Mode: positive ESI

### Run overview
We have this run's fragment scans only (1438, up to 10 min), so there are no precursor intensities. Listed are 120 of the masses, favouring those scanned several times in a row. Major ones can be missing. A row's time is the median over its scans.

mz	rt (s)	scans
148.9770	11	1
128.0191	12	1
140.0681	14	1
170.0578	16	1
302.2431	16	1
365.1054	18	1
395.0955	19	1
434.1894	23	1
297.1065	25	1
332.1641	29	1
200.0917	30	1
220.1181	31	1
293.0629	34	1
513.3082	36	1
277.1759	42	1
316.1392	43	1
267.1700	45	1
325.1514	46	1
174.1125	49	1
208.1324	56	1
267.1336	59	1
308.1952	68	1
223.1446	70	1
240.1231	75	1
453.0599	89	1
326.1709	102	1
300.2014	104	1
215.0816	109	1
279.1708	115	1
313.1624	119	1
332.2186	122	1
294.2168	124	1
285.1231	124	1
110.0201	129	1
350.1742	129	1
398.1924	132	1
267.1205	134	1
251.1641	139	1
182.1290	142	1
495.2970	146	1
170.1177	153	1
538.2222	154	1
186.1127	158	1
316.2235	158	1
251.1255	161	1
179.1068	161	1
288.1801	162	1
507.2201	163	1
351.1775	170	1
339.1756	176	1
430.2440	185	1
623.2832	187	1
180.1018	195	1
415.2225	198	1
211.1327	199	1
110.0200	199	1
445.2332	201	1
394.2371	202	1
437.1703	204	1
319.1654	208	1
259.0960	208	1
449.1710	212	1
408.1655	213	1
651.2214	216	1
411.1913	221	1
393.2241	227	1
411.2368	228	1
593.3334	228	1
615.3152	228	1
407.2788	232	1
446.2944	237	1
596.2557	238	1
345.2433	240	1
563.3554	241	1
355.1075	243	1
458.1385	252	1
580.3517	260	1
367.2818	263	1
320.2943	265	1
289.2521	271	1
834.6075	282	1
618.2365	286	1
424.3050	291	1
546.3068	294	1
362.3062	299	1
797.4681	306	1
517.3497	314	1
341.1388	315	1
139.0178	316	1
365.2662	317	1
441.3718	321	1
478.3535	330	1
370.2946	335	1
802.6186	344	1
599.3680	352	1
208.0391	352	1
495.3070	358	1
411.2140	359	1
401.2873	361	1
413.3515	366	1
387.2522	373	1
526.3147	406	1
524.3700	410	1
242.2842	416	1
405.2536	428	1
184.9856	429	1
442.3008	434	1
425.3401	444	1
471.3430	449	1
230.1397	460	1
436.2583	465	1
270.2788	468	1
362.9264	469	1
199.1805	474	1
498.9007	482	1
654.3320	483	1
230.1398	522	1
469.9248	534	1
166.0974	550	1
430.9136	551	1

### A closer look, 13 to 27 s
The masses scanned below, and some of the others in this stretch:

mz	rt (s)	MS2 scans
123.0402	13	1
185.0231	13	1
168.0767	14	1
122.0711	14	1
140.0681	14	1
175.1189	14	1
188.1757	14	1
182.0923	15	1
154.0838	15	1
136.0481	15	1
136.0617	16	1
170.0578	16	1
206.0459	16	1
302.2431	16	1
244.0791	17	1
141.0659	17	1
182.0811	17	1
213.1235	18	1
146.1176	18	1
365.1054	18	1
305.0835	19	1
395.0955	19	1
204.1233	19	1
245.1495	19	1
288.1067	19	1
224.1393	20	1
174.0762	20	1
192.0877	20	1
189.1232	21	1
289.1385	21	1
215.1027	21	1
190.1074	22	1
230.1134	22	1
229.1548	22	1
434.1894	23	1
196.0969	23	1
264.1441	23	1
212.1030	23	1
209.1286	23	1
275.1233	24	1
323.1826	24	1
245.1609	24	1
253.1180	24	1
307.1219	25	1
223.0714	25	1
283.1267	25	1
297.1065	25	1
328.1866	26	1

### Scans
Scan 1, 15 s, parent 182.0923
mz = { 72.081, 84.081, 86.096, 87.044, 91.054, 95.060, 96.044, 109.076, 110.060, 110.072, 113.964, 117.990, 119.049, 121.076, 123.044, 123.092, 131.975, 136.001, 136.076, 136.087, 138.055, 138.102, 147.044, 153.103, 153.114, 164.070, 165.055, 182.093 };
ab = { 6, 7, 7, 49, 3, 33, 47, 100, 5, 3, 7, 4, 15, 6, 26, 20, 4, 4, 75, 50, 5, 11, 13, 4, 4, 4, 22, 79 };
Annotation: C8H12N3O2+; most likely C8H11N3O2 as [M+H]+. No structure assigned. Confidence 0.95. Class: Carboxylic acids and derivatives.
Peak formulas, by exact mass:
72.081 C4H10N+
84.081 C5H10N+
86.096 C5H12N+
87.044 C4H7O2+
95.060 C5H7N2+
96.044 C5H6NO+
109.076 C6H9N2+
110.060 C6H8NO+
121.076 C7H9N2+
123.044 C7H7O2+
123.092 C7H11N2+
136.087 C7H10N3+
138.055 C7H8NO2+
138.102 C7H12N3+
182.093 C8H12N3O2+ precursor
Ranked candidates for C8H11N3O2 [M+H]+:
CC1NC(C(=O)O)Cc2[nH]cnc21 0.18
Cn1cnc2c1CC(C(=O)O)NC2 0.08
CC1(C(=O)O)Cc2nc[nH]c2CN1 0.03
other 0.71

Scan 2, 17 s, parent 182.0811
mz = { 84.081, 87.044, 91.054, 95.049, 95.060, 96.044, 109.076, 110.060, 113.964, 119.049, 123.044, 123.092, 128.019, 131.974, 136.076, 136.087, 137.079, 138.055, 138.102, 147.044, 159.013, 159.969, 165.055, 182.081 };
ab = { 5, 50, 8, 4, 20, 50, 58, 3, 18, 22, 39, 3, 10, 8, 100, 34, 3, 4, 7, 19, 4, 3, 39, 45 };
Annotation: Ion formula C9H12NO3+; adduct and structure open. Confidence 1.00.
Peak formulas, by exact mass:
84.081 C5H10N+
87.044 C4H7O2+
91.054 C7H7+
96.044 C5H6NO+
119.049 C8H7O+
123.044 C7H7O2+
136.076 C8H10NO+
138.055 C7H8NO2+
147.044 C9H7O2+
165.055 C9H9O3+
182.081 C9H12NO3+ precursor
Ranked candidates for C9H11NO3 [M+H]+:
4-(4-oxo-1-pyridinyl)butanoic acid, O=C(O)CCCn1ccc(=O)cc1 0.06
4-(2-oxo-1-pyridinyl)butanoic acid, O=C(O)CCCn1ccccc1=O 0.04
O=C([O-])CCC[n+]1cccc(O)c1 (in silico) 0.04
other 0.86

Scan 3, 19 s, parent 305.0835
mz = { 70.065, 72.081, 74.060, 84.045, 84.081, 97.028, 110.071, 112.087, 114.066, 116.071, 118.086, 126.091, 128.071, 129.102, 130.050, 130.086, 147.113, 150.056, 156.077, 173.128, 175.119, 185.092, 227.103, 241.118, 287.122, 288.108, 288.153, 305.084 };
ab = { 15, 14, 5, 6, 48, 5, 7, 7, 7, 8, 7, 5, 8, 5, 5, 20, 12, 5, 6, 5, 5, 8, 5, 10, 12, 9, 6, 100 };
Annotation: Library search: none. No formula scored well. By mass alone: 130.050 C5H8NO3+, 118.086 C5H12NO2+, 112.087 C5H10N3+, 110.071 C5H8N3+, 97.028 C5H5O2+, 84.081 C5H10N+, 84.045 C4H6NO+, 74.060 C3H8NO+, 72.081 C4H10N+, 70.065 C4H8N+. Commonly read as 110.071 (histidine immonium), 84.081 (lysine or pipecolate immonium), 70.065 (proline immonium), though other structures fit.

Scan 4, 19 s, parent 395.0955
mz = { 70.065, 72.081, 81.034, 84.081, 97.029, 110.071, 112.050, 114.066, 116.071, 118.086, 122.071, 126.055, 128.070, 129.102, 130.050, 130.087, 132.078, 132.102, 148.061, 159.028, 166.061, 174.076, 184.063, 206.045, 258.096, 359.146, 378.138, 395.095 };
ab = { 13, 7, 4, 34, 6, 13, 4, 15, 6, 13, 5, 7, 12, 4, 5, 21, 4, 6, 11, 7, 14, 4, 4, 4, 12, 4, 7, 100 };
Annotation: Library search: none. Formula candidates: C12H20N4O9P+ 0.12. By mass alone: 132.102 C6H14NO2+, 130.087 C6H12NO2+, 130.050 C5H8NO3+, 126.055 C6H8NO2+, 122.071 C6H8N3+, 118.086 C5H12NO2+, 116.071 C5H10NO2+, 114.066 C4H8N3O+, 112.050 C4H6N3O+, 110.071 C5H8N3+, 97.029 C5H5O2+, 84.081 C5H10N+, 81.034 C5H5O+, 72.081 C4H10N+, 70.065 C4H8N+. Commonly read as 110.071 (histidine immonium), 84.081 (lysine or pipecolate immonium), 70.065 (proline immonium), though other structures fit.

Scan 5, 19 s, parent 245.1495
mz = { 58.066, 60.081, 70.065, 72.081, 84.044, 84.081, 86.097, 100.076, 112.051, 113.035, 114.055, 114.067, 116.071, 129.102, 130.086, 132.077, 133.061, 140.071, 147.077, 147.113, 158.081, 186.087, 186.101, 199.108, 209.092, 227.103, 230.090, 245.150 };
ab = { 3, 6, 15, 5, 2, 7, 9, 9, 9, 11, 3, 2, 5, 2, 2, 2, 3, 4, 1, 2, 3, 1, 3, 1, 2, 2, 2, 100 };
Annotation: Ion formula C11H21N2O4+; adduct and structure open. Confidence 0.99. Class: Carboxylic acids and derivatives.
Peak formulas, by exact mass:
58.066 C3H8N+
60.081 C3H10N+
70.065 C4H8N+
72.081 C4H10N+
84.044 C4H6NO+
84.081 C5H10N+
86.097 C5H12N+
100.076 C5H10NO+
113.035 C4H5N2O2+
116.071 C5H10NO2+
129.102 C6H13N2O+
130.086 C6H12NO2+
133.061 C4H9N2O3+
140.071 C7H10NO2+
147.077 C5H11N2O3+
147.113 C6H15N2O2+
158.081 C7H12NO3+
199.108 C9H15N2O3+
245.150 C11H21N2O4+ precursor

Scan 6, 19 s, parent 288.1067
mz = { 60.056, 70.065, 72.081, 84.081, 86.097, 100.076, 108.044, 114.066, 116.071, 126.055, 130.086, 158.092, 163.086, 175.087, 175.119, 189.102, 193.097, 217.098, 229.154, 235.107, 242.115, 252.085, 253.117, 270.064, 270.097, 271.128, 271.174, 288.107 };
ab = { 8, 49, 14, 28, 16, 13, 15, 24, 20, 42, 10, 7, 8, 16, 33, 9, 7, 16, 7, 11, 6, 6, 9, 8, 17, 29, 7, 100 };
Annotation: Ion formula probably C10H19NNaO7+. This ion alone may not settle the call. Confidence 0.63.
Peak formulas, by exact mass:
70.065 C4H8N+
72.081 C4H10N+
84.081 C5H10N+
86.097 C5H12N+
100.076 C5H10NO+
108.044 C6H6NO+
116.071 C5H10NO2+
126.055 C6H8NO2+
130.086 C6H12NO2+
288.107 C10H19NNaO7+ precursor

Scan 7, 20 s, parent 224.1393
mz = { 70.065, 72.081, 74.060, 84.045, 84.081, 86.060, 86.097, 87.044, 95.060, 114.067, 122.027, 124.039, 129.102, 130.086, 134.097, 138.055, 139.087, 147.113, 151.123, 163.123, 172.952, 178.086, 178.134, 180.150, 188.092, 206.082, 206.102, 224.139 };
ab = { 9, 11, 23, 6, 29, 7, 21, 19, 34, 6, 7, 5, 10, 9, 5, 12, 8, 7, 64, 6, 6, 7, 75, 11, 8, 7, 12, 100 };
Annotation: C11H18N3O2+; most likely C11H17N3O2 as [M+H]+. No structure assigned. Confidence 0.77.
Peak formulas, by exact mass:
70.065 C4H8N+
72.081 C4H10N+
74.060 C3H8NO+
84.045 C4H6NO+
84.081 C5H10N+
86.060 C4H8NO+
86.097 C5H12N+
87.044 C4H7O2+
95.060 C5H7N2+
114.067 C4H8N3O+
124.039 C6H6NO2+
129.102 C6H13N2O+
130.086 C6H12NO2+
134.097 C9H12N+
138.055 C7H8NO2+
139.087 C7H11N2O+
147.113 C6H15N2O2+
151.123 C9H15N2+
163.123 C10H15N2+
178.086 C10H12NO2+
178.134 C10H16N3+
180.150 C10H18N3+
224.139 C11H18N3O2+ precursor
Ranked candidates for C11H17N3O2 [M+H]+:
CC(C)CC1NC(C(=O)O)Cc2[nH]cnc21 0.35
2-(cyclopentylamino)-3-(1H-imidazol-5-yl)propanoic acid, O=C(O)C(Cc1cnc[nH]1)NC1CCCC1 0.03
CCCCC1NC(C(=O)O)Cc2[nH]cnc21 (in silico) 0.03
other 0.59

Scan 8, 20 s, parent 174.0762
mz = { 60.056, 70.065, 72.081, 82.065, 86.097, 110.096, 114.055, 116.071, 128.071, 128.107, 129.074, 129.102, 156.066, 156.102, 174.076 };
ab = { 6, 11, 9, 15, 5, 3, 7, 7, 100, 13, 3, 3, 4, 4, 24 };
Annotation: Ion formula C7H12NO4+; adduct and structure open. Confidence 1.00. Class: Carboxylic acids and derivatives.
Peak formulas, by exact mass:
70.065 C4H8N+
72.081 C4H10N+
82.065 C5H8N+
86.097 C5H12N+
114.055 C5H8NO2+
116.071 C5H10NO2+
128.071 C6H10NO2+
174.076 C7H12NO4+ precursor

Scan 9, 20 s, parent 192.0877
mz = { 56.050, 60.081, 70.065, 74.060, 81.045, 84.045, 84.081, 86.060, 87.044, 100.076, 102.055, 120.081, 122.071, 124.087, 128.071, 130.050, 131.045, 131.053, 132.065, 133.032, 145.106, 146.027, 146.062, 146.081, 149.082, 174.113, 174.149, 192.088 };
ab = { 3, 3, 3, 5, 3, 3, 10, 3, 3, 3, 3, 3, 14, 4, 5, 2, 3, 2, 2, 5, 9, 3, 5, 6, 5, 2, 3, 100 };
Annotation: Ion formula probably C8H10N5O+. This ion alone may not settle the call.

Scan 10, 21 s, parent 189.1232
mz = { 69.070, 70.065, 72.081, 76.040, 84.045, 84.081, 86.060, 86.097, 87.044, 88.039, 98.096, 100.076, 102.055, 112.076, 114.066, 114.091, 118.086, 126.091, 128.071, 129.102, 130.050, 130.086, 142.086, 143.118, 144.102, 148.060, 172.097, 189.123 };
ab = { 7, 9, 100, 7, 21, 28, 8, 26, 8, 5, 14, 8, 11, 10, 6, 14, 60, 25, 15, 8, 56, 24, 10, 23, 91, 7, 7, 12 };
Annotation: C8H17N2O3+; most likely C8H16N2O3 as [M+H]+. No structure assigned. Confidence 0.98. Class: Carboxylic acids and derivatives.
Peak formulas, by exact mass:
69.070 C5H9+
70.065 C4H8N+
72.081 C4H10N+
76.040 C2H6NO2+
84.045 C4H6NO+
84.081 C5H10N+
86.060 C4H8NO+
86.097 C5H12N+
87.044 C4H7O2+
88.039 C3H6NO2+
98.096 C6H12N+
100.076 C5H10NO+
102.055 C4H8NO2+
112.076 C6H10NO+
114.091 C6H12NO+
118.086 C5H12NO2+
126.091 C7H12NO+
128.071 C6H10NO2+
129.102 C6H13N2O+
130.050 C5H8NO3+
130.086 C6H12NO2+
142.086 C7H12NO2+
143.118 C7H15N2O+
144.102 C7H14NO2+
172.097 C8H14NO3+
189.123 C8H17N2O3+ precursor
Ranked candidates for C8H16N2O3 [M+H]+:
Ala-Val, CC(N)C(=O)NC(C(=O)O)C(C)C 0.15
2-(3-aminopropanoylamino)-3-methylbutanoic acid, CC(C)C(NC(=O)CCN)C(=O)O 0.04
other 0.81

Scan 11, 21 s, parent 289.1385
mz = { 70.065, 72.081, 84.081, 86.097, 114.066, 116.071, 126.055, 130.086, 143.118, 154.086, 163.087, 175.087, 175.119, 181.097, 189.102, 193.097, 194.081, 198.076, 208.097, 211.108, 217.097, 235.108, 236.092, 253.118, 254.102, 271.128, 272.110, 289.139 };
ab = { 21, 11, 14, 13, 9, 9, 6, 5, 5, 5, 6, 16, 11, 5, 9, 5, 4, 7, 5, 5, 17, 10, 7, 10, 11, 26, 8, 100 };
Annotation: C12H21N2O6+; most likely C12H20N2O6 as [M+H]+. No structure assigned. Confidence 0.96. Class: Diazines.
Peak formulas, by exact mass:
70.065 C4H8N+
72.081 C4H10N+
84.081 C5H10N+
86.097 C5H12N+
116.071 C5H10NO2+
126.055 C6H8NO2+
130.086 C6H12NO2+
143.118 C7H15N2O+
154.086 C8H12NO2+
163.087 C9H11N2O+
175.087 C10H11N2O+
181.097 C9H13N2O2+
189.102 C11H13N2O+
193.097 C10H13N2O2+
194.081 C10H12NO3+
198.076 C9H12NO4+
208.097 C11H14NO3+
211.108 C10H15N2O3+
217.097 C12H13N2O2+
235.108 C12H15N2O3+
236.092 C12H14NO4+
253.118 C12H17N2O4+
254.102 C12H16NO5+
271.128 C12H19N2O5+
289.139 C12H21N2O6+ precursor
Ranked candidates for C12H20N2O6 [M+H]+:
4-[6-(2,3,4-trihydroxybutyl)pyrazin-2-yl]butane-1,2,3-triol, OCC(O)C(O)Cc1cncc(CC(O)C(O)CO)n1 0.09
4-[5-(2,3,4-trihydroxybutyl)pyrazin-2-yl]butane-1,2,3-triol, OCC(O)C(O)Cc1cnc(CC(O)C(O)CO)cn1 (in silico) 0.08
1-[5-(3,4-dihydroxybutyl)pyrazin-2-yl]butane-1,2,3,4-tetrol, OCC(O)CCc1cnc(C(O)C(O)C(O)CO)cn1 0.04
other 0.79

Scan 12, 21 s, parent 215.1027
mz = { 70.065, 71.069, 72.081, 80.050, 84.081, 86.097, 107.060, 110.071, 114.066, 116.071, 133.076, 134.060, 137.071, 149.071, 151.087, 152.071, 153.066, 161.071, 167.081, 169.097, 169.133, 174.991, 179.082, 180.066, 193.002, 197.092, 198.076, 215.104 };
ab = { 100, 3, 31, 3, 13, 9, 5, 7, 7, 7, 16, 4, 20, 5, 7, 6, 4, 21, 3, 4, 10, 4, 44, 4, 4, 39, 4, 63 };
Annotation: C9H15N2O4+; most likely C9H14N2O4 as [M+H]+. No structure assigned. Confidence 0.90.
Peak formulas, by exact mass:
70.065 C4H8N+
72.081 C4H10N+
84.081 C5H10N+
86.097 C5H12N+
107.060 C6H7N2+
116.071 C5H10NO2+
133.076 C8H9N2+
137.071 C7H9N2O+
149.071 C8H9N2O+
151.087 C8H11N2O+
152.071 C8H10NO2+
161.071 C9H9N2O+
179.082 C9H11N2O2+
197.092 C9H13N2O3+
198.076 C9H12NO4+
215.104 C9H15N2O4+ precursor

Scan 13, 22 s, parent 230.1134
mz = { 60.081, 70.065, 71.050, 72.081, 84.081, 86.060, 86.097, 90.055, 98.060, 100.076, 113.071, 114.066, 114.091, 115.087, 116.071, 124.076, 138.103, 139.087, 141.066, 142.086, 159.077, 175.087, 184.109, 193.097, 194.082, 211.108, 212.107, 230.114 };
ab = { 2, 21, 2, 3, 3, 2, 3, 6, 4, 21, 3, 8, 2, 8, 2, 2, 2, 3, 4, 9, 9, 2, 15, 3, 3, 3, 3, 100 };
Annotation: Ion formula C9H16N3O4+; adduct and structure open. Confidence 0.92.
Peak formulas, by exact mass:
60.081 C3H10N+
70.065 C4H8N+
71.050 C4H7O+
72.081 C4H10N+
84.081 C5H10N+
86.060 C4H8NO+
86.097 C5H12N+
90.055 C3H8NO2+
98.060 C5H8NO+
100.076 C5H10NO+
113.071 C5H9N2O+
114.066 C4H8N3O+
114.091 C6H12NO+
115.087 C5H11N2O+
124.076 C7H10NO+
138.103 C7H12N3+
139.087 C7H11N2O+
141.066 C6H9N2O2+
142.086 C7H12NO2+
159.077 C6H11N2O3+
184.109 C8H14N3O2+
230.114 C9H16N3O4+ precursor

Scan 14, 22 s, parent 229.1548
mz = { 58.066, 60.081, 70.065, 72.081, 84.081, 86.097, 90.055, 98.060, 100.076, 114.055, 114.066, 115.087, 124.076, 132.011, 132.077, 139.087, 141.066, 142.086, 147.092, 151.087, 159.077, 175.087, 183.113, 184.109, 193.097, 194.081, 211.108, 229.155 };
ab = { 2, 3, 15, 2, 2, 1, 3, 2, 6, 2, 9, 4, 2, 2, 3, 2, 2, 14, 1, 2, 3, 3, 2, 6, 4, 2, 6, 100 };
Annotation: Ion formula probably C11H21N2O3+. Confidence 0.55.
Peak formulas, by exact mass:
58.066 C3H8N+
60.081 C3H10N+
70.065 C4H8N+
72.081 C4H10N+
84.081 C5H10N+
86.097 C5H12N+
90.055 C3H8NO2+
98.060 C5H8NO+
100.076 C5H10NO+
114.055 C5H8NO2+
115.087 C5H11N2O+
124.076 C7H10NO+
139.087 C7H11N2O+
141.066 C6H9N2O2+
142.086 C7H12NO2+
147.092 C9H11N2+
151.087 C8H11N2O+
159.077 C6H11N2O3+
183.113 C9H15N2O2+
229.155 C11H21N2O3+ precursor

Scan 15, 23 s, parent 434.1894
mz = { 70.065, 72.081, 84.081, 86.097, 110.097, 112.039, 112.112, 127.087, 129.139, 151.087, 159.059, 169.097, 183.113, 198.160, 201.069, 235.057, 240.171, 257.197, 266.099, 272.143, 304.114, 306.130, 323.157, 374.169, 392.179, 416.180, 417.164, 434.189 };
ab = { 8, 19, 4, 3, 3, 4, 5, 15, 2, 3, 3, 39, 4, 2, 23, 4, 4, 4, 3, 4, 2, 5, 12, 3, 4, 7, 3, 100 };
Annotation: C17H32N5O4S2+; most likely C17H31N5O4S2 as [M+H]+. No structure assigned. Confidence 0.87. Class: Carboxylic acids and derivatives.
Peak formulas, by exact mass:
70.065 C4H8N+
72.081 C4H10N+
84.081 C5H10N+
86.097 C5H12N+
110.097 C7H12N+
112.039 C5H6NO2+
112.112 C7H14N+
127.087 C6H11N2O+
129.139 C7H17N2+
151.087 C8H11N2O+
159.059 C6H11N2OS+
169.097 C8H13N2O2+
183.113 C9H15N2O2+
198.160 C10H20N3O+
240.171 C12H22N3O2+
257.197 C12H25N4O2+
266.099 C9H20N3O2S2+
272.143 C12H22N3O2S+
304.114 C12H22N3O2S2+
306.130 C12H24N3O2S2+
323.157 C12H27N4O2S2+
374.169 C15H28N5O2S2+
392.179 C15H30N5O3S2+
416.180 C17H30N5O3S2+
417.164 C17H29N4O4S2+
434.189 C17H32N5O4S2+ precursor

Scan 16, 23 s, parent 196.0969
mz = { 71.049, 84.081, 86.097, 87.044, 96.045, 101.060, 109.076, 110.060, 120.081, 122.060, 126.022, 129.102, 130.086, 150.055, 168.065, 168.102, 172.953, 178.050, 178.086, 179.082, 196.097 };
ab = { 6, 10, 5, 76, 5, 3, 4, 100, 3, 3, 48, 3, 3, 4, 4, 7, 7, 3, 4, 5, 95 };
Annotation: C10H14NO3+; most likely C10H13NO3 as [M+H]+. No structure assigned. Confidence 0.85.
Peak formulas, by exact mass:
71.049 C4H7O+
84.081 C5H10N+
87.044 C4H7O2+
96.045 C5H6NO+
110.060 C6H8NO+
168.102 C9H14NO2+
196.097 C10H14NO3+ precursor

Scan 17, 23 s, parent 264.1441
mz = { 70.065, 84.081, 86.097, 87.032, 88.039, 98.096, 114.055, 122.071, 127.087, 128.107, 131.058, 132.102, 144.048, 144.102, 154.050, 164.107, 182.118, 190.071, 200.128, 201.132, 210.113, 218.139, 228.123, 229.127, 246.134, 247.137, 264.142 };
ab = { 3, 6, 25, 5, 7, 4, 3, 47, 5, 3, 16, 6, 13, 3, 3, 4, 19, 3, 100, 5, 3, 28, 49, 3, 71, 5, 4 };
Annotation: C11H22NO6+; most likely C11H21NO6 as [M+H]+. No structure assigned. Confidence 0.99. Class: Carboxylic acids and derivatives.
Peak formulas, by exact mass:
84.081 C5H10N+
86.097 C5H12N+
88.039 C3H6NO2+
98.096 C6H12N+
132.102 C6H14NO2+
164.107 C10H14NO+
182.118 C10H16NO2+
200.128 C10H18NO3+
218.139 C10H20NO4+
228.123 C11H18NO4+
246.134 C11H20NO5+
264.142 C11H22NO6+ precursor
Ranked candidates for C11H21NO6 [M+H]+:
CC(C)CC(NCC(=O)C(O)C(O)CO)C(=O)O 0.19
CC(C)CC(NCC1(O)OCC(O)C1O)C(=O)O (in silico) 0.06
other 0.75

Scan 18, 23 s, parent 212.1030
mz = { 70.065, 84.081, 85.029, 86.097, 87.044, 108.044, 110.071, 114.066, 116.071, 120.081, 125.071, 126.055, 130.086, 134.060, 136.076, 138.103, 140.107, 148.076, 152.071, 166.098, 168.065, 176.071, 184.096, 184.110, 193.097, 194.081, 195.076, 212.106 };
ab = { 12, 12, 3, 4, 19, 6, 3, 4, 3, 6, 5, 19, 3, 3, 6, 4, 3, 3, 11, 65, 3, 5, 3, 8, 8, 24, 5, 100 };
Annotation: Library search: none. No formula scored well. Precursor loses CH2O2 to 166.098. By mass alone: 152.071 C8H10NO2+, 138.103 C7H12N3+, 130.086 C6H12NO2+, 126.055 C6H8NO2+, 125.071 C6H9N2O+, 120.081 C8H10N+, 114.066 C4H8N3O+, 87.044 C4H7O2+, 86.097 C5H12N+, 84.081 C5H10N+, 70.065 C4H8N+. Commonly read as 84.081 (lysine or pipecolate immonium), 70.065 (proline immonium), though other structures fit.

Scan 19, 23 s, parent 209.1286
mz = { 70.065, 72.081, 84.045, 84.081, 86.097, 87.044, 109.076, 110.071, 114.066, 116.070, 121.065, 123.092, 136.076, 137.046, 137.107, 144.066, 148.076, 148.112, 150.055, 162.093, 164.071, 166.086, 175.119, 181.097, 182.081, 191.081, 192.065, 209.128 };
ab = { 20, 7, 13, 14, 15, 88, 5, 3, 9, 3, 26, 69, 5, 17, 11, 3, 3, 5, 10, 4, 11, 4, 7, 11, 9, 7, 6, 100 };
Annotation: Ion formula probably C11H17N2O2+. Confidence 0.50.
Peak formulas, by exact mass:
70.065 C4H8N+
72.081 C4H10N+
84.045 C4H6NO+
84.081 C5H10N+
86.097 C5H12N+
87.044 C4H7O2+
109.076 C6H9N2+
121.065 C8H9O+
123.092 C7H11N2+
136.076 C8H10NO+
137.107 C8H13N2+
148.112 C10H14N+
150.055 C8H8NO2+
164.071 C9H10NO2+
166.086 C9H12NO2+
181.097 C9H13N2O2+
209.128 C11H17N2O2+ precursor

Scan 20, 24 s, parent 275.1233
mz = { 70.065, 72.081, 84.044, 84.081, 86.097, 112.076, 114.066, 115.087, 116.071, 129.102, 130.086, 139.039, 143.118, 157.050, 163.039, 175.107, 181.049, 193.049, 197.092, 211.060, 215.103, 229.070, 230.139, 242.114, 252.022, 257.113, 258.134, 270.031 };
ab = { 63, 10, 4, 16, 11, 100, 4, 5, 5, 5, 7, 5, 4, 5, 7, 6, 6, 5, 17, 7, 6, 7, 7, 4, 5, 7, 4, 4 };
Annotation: C11H19N2O6+; most likely C11H18N2O6 as [M+H]+. No structure assigned. Confidence 0.98. Class: Carboxylic acids and derivatives.
Peak formulas, by exact mass:
70.065 C4H8N+
72.081 C4H10N+
84.081 C5H10N+
86.097 C5H12N+
112.076 C6H10NO+
115.087 C5H11N2O+
116.071 C5H10NO2+
129.102 C6H13N2O+
130.086 C6H12NO2+
139.039 C7H7O3+
157.050 C7H9O4+
163.039 C9H7O3+
175.107 C7H15N2O3+
181.049 C9H9O4+
193.049 C10H9O4+
197.092 C9H13N2O3+
211.060 C10H11O5+
215.103 C9H15N2O4+
229.070 C10H13O6+
257.113 C11H17N2O5+
Ranked candidates for C11H18N2O6 [M+H]+:
CC(=O)NCCCC(NC(=O)CCC(=O)O)C(=O)O (in silico) 0.11
CC(=O)NC(CCCNC(=O)CCC(=O)O)C(=O)O (in silico) 0.06
other 0.83

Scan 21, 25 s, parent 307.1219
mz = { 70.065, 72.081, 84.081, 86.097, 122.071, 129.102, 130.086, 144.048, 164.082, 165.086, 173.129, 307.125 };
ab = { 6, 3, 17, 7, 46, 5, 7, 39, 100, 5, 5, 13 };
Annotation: C14H19N4O2S+; most likely C14H19N4O2S as [M]+. No structure assigned. Confidence 0.92.
Peak formulas, by exact mass:
70.065 C4H8N+
84.081 C5H10N+
86.097 C5H12N+
122.071 C6H8N3+
129.102 C6H13N2O+
130.086 C6H12NO2+
144.048 C6H10NOS+
164.082 C8H10N3O+
307.125 C14H19N4O2S+ precursor
Ranked candidates for C14H19N4O2S [M]+:
CC(=O)Nc1nc(C)ncc1C[n+]1csc(CCO)c1C (in silico) 0.20
CC(=O)OCCc1sc[n+](Cc2cnc(C)nc2N)c1C 0.07
other 0.73

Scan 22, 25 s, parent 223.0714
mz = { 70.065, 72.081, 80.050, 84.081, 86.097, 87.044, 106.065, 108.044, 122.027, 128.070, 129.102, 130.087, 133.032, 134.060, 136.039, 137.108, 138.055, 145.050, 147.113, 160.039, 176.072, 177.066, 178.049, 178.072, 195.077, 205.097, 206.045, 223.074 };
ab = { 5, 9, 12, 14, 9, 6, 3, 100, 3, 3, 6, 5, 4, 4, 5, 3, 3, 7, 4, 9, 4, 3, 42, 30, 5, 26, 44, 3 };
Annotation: Ion formula C10H11N2O4+; adduct and structure open. Confidence 0.95.
Peak formulas, by exact mass:
70.065 C4H8N+
80.050 C5H6N+
87.044 C4H7O2+
108.044 C6H6NO+
134.060 C8H8NO+
136.039 C7H6NO2+
145.050 C6H9O4+
160.039 C9H6NO2+
178.049 C9H8NO3+
195.077 C9H11N2O3+
206.045 C10H8NO4+

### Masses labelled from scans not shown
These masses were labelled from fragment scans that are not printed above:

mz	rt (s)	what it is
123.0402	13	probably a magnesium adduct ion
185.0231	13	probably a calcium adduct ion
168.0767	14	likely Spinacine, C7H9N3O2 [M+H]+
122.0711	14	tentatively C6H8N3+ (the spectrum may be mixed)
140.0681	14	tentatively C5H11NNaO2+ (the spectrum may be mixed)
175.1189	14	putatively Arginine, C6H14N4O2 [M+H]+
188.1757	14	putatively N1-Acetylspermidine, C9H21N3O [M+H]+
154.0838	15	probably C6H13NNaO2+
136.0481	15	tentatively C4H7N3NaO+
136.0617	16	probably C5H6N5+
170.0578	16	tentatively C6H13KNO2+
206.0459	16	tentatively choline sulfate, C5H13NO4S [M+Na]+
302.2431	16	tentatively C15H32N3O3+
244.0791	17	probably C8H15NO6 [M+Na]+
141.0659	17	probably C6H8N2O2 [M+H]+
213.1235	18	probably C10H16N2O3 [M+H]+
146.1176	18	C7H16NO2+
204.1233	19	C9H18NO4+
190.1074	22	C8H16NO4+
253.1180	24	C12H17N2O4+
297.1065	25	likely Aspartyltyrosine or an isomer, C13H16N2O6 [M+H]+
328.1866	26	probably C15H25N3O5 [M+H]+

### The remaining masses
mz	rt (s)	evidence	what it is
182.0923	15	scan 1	probably C8H11N3O2 [M+H]+
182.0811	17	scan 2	C9H12NO3+
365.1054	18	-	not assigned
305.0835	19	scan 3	not assigned
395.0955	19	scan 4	not assigned
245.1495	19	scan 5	C11H21N2O4+
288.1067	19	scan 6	tentatively C10H19NNaO7+
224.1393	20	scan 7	probably C11H17N3O2 [M+H]+
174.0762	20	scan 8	C7H12NO4+
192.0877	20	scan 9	tentatively C8H10N5O+
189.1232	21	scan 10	probably C8H16N2O3 [M+H]+
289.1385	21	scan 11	probably C12H20N2O6 [M+H]+
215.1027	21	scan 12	probably C9H14N2O4 [M+H]+
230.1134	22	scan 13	C9H16N3O4+
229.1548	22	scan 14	tentatively C11H21N2O3+
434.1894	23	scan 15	probably C17H31N5O4S2 [M+H]+
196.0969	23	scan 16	probably C10H13NO3 [M+H]+
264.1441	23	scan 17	probably C11H21NO6 [M+H]+
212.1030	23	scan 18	not assigned
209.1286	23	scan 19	tentatively C11H17N2O2+
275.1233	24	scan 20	probably C11H18N2O6 [M+H]+
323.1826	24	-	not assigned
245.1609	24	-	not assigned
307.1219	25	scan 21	probably C14H19N4O2S [M]+
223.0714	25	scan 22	C10H11N2O4+
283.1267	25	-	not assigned